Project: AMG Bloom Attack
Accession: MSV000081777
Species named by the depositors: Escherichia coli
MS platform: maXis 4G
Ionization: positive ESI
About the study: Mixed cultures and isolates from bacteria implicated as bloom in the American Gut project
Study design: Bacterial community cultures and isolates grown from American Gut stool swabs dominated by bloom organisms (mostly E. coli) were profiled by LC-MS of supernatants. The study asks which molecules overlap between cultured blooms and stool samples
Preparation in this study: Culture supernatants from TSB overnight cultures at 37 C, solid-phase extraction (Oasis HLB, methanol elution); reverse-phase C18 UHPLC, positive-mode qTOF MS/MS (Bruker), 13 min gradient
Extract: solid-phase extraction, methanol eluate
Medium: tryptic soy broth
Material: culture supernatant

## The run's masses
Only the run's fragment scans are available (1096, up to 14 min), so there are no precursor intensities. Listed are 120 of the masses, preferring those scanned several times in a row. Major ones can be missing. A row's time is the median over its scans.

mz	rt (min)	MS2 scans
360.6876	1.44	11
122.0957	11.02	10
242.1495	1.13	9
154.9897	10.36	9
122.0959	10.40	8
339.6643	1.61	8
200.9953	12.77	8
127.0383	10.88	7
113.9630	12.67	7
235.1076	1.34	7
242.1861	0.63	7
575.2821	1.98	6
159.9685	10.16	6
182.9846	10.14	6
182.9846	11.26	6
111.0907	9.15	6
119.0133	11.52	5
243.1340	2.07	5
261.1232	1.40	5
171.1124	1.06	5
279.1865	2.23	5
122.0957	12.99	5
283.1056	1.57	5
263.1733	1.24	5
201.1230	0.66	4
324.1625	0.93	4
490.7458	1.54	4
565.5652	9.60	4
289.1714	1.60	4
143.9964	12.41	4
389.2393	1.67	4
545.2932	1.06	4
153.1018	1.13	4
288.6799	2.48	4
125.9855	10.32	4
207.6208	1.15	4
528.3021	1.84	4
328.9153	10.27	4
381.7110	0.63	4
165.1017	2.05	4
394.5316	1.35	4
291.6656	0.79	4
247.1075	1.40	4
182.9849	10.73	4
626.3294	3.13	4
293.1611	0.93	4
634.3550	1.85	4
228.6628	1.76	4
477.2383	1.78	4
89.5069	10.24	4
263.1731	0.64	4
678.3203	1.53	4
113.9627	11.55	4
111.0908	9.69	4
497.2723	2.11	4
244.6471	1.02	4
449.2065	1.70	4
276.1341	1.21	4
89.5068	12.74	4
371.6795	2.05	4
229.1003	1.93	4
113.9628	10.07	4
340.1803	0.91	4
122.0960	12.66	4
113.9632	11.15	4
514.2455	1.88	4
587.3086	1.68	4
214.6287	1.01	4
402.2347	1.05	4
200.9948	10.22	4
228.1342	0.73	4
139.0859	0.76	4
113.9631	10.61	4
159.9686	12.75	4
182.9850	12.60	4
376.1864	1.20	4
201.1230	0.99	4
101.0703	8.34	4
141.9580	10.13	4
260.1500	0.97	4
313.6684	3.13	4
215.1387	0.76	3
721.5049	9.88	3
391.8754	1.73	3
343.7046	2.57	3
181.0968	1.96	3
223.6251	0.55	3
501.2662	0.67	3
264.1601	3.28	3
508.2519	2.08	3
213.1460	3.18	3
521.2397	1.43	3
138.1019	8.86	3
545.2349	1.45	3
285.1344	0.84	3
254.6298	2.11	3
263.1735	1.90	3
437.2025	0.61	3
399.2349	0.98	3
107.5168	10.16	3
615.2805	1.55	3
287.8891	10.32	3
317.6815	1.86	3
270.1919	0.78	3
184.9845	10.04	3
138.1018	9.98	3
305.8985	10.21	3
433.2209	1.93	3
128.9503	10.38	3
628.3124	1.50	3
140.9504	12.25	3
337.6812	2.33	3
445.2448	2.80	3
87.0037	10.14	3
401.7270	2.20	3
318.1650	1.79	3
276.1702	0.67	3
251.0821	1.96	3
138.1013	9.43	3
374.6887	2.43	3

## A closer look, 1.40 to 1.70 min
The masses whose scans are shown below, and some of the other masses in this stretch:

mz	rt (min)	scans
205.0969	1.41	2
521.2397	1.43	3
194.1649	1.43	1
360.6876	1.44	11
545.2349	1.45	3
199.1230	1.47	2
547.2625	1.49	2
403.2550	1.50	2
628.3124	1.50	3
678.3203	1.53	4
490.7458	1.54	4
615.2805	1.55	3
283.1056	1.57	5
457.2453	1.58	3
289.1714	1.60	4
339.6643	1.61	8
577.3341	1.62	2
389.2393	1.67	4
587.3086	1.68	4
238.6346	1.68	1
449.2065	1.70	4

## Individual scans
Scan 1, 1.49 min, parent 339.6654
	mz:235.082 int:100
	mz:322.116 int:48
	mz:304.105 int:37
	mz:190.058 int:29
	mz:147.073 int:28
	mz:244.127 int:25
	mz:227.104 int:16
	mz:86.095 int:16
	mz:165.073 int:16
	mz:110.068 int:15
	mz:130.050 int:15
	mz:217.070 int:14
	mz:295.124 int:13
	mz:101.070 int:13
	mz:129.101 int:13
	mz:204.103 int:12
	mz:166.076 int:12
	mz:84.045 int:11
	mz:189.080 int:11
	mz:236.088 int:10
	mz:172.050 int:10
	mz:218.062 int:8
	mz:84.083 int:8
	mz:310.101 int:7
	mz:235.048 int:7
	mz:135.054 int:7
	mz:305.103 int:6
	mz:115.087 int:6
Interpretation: Low-mass fragments fit 115.087 C5H11N2O+, 101.070 C4H9N2O+, 86.095 C5H12N+, 84.045 C4H6NO+. Possible markers: 86.095 (leucine or isoleucine immonium).

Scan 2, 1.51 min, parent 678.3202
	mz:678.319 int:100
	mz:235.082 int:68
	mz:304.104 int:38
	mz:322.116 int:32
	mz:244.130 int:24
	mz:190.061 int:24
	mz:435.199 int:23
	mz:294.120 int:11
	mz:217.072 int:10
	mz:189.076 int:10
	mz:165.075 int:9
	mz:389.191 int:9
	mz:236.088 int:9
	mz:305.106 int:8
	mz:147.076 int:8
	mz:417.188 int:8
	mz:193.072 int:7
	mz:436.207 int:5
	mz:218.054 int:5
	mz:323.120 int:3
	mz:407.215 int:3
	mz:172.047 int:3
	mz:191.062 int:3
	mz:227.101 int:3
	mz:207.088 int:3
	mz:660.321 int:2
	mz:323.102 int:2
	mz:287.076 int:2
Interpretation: Tentative composition C29H44N9O10+. Estimated probability 0.84.
Peaks: 147.076 C5H11N2O3+; 190.061 C9H8N3O2+; 678.319 precursor

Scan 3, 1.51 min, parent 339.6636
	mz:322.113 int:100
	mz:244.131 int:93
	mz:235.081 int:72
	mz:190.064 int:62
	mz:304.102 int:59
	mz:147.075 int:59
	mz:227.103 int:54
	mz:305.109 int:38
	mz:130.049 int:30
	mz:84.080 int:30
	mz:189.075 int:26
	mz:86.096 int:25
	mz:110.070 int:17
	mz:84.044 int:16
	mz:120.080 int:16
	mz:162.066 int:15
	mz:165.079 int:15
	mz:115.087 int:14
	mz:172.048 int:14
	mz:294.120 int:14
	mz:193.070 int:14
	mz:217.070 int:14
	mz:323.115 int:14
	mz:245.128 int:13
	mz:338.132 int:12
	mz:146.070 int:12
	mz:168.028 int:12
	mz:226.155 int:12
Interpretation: Low-mass fragments fit 115.087 C5H11N2O+, 86.096 C5H12N+, 84.080 C5H10N+. Possible markers: 86.096 (leucine or isoleucine immonium), 84.080 (lysine or pipecolate immonium).

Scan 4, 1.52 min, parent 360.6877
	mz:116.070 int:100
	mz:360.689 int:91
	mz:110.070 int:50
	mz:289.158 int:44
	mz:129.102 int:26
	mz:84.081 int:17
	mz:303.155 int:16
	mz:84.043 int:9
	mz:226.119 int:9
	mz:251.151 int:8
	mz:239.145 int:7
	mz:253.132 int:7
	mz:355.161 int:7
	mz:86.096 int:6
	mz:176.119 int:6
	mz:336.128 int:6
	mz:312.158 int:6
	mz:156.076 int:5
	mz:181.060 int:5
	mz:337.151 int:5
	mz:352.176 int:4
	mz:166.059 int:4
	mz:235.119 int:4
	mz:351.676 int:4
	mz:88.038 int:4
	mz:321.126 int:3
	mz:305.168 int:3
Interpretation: Low-mass fragments fit 116.070 C5H10NO2+, 86.096 C5H12N+, 84.081 C5H10N+. Possible markers: 84.081 (lysine or pipecolate immonium).

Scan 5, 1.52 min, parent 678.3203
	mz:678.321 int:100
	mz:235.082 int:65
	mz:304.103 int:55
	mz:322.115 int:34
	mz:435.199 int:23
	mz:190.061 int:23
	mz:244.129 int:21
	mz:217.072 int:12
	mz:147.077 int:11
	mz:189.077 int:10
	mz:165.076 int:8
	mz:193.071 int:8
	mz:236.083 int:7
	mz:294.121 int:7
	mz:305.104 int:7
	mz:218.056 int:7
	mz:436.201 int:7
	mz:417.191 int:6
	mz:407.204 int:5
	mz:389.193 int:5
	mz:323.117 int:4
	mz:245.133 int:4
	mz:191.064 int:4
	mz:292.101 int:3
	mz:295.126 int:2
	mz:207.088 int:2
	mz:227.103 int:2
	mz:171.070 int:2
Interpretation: Tentative composition C29H44N9O10+. Estimated probability 0.84.
Peaks: 147.077 C5H11N2O3+; 190.061 C9H8N3O2+; 217.072 C10H9N4O2+; 218.056 C10H8N3O3+; 678.321 precursor

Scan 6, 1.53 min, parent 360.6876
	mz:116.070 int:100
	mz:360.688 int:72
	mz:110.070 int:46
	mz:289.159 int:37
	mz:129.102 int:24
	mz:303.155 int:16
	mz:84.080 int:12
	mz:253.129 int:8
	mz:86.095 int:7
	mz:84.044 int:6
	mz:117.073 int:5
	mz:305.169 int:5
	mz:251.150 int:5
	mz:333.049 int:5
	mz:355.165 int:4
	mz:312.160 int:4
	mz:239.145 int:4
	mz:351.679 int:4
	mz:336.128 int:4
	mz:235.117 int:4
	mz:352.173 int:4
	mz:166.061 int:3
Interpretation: Low-mass fragments fit 116.070 C5H10NO2+, 86.095 C5H12N+, 84.080 C5H10N+.

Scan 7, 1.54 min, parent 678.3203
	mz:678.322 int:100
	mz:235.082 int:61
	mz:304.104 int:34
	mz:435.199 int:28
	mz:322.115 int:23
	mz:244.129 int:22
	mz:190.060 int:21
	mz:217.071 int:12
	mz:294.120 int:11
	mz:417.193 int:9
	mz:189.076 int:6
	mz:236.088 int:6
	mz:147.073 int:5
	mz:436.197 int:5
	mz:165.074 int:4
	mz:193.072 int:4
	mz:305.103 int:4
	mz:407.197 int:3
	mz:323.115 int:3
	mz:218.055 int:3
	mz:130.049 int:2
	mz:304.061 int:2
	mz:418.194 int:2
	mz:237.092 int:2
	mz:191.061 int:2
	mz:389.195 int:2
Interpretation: Tentative composition C29H44N9O10+. Estimated probability 0.84.
Peaks: 165.074 C6H13O5+; 190.060 C9H8N3O2+; 678.322 precursor

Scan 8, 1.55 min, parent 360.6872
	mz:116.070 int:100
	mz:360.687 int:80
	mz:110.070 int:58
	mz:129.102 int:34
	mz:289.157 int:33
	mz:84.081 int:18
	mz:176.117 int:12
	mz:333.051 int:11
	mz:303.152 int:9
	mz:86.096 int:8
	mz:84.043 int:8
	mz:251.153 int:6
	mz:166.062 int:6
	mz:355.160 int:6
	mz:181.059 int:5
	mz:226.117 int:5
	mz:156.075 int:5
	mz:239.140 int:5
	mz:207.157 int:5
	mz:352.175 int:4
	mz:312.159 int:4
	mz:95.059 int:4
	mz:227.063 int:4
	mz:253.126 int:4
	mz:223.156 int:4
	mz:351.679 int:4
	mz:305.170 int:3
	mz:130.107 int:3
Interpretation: Low-mass fragments fit 116.070 C5H10NO2+, 86.096 C5H12N+, 84.081 C5H10N+. Possible markers: 84.081 (lysine or pipecolate immonium).

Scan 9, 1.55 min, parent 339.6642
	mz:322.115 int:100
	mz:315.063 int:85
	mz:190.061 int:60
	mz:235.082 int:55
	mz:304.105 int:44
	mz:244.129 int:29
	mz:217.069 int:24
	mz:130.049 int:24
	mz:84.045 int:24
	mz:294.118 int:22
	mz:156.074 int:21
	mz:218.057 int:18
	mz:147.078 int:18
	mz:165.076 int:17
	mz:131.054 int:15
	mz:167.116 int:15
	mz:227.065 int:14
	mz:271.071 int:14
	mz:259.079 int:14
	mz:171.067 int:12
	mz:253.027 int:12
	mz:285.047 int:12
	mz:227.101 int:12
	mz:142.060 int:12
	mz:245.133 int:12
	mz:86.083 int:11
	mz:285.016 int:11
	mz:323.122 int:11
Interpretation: Low-mass fragments fit 84.045 C4H6NO+. Possible markers: 84.045 (glutamate or glutamine fragment).

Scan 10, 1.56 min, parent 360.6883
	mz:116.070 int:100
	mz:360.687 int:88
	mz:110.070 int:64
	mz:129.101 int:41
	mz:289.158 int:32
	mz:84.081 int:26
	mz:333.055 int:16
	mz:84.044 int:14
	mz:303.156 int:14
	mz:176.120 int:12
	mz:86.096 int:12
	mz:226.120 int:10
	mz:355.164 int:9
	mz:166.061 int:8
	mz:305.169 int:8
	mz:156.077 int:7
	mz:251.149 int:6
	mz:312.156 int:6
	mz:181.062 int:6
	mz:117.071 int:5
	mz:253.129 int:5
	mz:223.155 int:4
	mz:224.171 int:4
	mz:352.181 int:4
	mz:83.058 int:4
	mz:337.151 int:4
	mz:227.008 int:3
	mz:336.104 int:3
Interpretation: Low-mass fragments fit 116.070 C5H10NO2+, 86.096 C5H12N+, 84.081 C5H10N+. Possible markers: 84.081 (lysine or pipecolate immonium).

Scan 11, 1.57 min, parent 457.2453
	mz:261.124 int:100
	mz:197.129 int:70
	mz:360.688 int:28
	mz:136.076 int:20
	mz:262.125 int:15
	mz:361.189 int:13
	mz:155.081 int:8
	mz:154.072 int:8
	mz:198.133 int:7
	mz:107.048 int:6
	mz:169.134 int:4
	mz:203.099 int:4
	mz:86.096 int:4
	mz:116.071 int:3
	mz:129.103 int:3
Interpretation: [M+H]+ of C24H32N4O5; a weak lead is Mabetailiamide, CC(C)C1NC(=O)C2CCCN2C(=O)C(Cc2ccc(O)cc2)NC(=O)C2CCCN2C1=O or something close to it. Estimated probability 0.55.
Peaks: 107.048 C7H7O+; 136.076 C8H10NO+; 155.081 C7H11N2O2+; 169.134 C9H17N2O+; 197.129 C10H17N2O2+

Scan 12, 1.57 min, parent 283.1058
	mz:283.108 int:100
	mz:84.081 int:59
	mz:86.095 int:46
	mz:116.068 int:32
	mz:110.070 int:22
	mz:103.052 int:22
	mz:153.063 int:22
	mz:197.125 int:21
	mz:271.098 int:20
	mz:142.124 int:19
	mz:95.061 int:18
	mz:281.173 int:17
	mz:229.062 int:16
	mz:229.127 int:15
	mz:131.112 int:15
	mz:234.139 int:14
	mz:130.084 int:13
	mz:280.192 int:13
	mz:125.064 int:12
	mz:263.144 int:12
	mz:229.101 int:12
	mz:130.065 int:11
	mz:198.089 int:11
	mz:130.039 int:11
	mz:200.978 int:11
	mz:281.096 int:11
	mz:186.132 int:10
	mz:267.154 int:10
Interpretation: Composition C14H16N2NaO3+; not identified further. This ion alone may not settle the call.

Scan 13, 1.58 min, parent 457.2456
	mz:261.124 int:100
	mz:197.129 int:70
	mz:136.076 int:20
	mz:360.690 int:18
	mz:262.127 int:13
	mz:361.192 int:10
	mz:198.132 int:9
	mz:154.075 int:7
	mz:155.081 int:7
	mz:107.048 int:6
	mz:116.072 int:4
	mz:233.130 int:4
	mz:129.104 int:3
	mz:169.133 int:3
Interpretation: [M+H]+ of C24H32N4O5; a weak lead is Mabetailiamide, CC(C)C1NC(=O)C2CCCN2C(=O)C(Cc2ccc(O)cc2)NC(=O)C2CCCN2C1=O or something close to it. Estimated probability 0.55.
Peaks: 107.048 C7H7O+; 136.076 C8H10NO+; 155.081 C7H11N2O2+; 197.129 C10H17N2O2+; 361.192 C23H25N2O2+

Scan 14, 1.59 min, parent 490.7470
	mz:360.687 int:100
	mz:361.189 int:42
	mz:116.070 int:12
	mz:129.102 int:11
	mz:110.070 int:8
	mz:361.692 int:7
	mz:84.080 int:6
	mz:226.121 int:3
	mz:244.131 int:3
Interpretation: Low-mass fragments fit 116.070 C5H10NO2+, 84.080 C5H10N+.

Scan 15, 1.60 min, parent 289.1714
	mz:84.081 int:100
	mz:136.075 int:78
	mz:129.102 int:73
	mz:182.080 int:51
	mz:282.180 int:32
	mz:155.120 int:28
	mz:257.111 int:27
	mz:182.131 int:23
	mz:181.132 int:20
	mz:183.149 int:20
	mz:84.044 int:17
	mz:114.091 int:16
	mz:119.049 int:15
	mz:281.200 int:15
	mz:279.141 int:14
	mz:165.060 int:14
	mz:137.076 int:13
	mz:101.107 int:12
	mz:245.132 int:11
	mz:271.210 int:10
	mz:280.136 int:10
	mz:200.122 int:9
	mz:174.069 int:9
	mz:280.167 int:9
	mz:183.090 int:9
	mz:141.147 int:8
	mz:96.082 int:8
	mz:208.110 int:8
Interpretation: Low-mass fragments fit 101.107 C5H13N2+, 84.081 C5H10N+, 84.044 C4H6NO+. Possible markers: 84.081 (lysine or pipecolate immonium), 84.044 (glutamate or glutamine fragment).

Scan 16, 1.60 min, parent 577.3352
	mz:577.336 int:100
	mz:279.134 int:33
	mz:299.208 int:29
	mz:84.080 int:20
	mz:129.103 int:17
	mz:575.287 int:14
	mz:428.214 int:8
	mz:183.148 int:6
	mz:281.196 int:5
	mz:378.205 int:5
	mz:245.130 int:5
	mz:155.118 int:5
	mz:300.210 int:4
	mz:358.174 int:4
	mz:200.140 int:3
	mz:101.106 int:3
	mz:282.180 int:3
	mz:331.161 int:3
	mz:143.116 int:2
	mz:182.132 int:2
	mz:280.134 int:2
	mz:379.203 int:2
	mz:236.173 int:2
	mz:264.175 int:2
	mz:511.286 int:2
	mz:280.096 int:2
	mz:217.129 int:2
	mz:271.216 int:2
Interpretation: C28H45N6O7+; most likely C28H44N6O7 as [M+H]+. No structure assigned. Estimated probability 0.78.
Peaks: 84.080 C5H10N+; 101.106 C5H13N2+; 129.103 C6H13N2O+; 155.118 C8H15N2O+; 183.148 C10H19N2O+; 217.129 C8H17N4O3+; 264.175 C19H22N+; 271.216 C18H27N2+; 280.096 C17H14NO3+; 280.134 C18H18NO2+; 282.180 C14H24N3O3+; 331.161 C13H23N4O6+; 378.205 C19H28N3O5+ loss of C9H17N3O2; 577.336 precursor

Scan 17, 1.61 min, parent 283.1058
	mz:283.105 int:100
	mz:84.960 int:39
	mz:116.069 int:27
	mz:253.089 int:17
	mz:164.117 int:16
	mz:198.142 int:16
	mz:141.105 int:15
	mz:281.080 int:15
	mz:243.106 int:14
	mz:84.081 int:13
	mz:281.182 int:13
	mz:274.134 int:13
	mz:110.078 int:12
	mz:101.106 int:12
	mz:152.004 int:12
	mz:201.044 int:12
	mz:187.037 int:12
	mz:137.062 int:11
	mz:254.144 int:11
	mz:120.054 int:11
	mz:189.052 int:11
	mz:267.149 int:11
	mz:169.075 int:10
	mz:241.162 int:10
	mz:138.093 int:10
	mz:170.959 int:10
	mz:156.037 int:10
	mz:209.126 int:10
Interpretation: Composition C14H16N2NaO3+; not identified further. This ion alone may not settle the call. Much of the strong signal is not assigned to this ion.

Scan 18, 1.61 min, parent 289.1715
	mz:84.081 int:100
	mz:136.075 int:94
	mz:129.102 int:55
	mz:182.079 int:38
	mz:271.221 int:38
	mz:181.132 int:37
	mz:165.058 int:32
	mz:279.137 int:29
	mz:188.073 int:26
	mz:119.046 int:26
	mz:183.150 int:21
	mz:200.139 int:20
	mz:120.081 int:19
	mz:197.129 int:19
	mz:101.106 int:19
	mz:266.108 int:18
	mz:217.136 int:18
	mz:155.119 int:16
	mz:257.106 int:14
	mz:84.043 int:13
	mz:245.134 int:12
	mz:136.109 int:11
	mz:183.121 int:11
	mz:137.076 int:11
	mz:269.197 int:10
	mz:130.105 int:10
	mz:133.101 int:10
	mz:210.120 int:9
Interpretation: Low-mass fragments fit 155.119 C8H15N2O+, 133.101 C10H13+, 120.081 C8H10N+, 101.106 C5H13N2+, 84.081 C5H10N+. Possible markers: 120.081 (phenylalanine immonium), 84.081 (lysine or pipecolate immonium).

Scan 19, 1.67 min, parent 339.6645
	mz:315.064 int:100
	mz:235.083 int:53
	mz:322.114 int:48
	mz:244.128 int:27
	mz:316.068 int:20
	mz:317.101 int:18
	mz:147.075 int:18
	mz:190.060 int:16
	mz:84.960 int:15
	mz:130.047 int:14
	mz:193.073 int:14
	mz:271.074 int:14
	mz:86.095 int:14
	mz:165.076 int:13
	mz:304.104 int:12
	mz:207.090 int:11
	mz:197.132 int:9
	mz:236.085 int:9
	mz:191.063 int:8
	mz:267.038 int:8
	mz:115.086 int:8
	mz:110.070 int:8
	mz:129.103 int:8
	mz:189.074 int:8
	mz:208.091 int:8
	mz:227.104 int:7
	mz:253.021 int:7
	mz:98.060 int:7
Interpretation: Low-mass fragments fit 129.103 C6H13N2O+, 115.086 C5H11N2O+, 86.095 C5H12N+.

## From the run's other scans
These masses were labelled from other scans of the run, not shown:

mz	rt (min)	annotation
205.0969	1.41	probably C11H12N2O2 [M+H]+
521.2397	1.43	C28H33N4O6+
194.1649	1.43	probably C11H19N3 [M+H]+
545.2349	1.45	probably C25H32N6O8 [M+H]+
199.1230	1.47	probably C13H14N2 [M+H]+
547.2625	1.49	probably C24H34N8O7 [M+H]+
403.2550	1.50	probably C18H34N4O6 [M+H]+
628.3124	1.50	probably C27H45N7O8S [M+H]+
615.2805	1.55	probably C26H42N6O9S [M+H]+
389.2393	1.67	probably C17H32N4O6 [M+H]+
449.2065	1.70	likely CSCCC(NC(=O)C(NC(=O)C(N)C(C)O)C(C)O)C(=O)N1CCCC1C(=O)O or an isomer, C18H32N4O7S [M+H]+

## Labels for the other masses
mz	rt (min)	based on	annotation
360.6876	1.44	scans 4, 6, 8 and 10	no label
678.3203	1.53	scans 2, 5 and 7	tentatively C29H44N9O10+
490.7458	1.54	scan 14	no label
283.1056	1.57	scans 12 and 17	probably C14H16N2NaO3+
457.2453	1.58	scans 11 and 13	tentatively Mabetailiamide or an isomer, C24H32N4O5 [M+H]+
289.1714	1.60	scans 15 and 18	no label
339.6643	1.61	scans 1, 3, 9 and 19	no label
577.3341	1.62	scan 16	probably C28H44N6O7 [M+H]+
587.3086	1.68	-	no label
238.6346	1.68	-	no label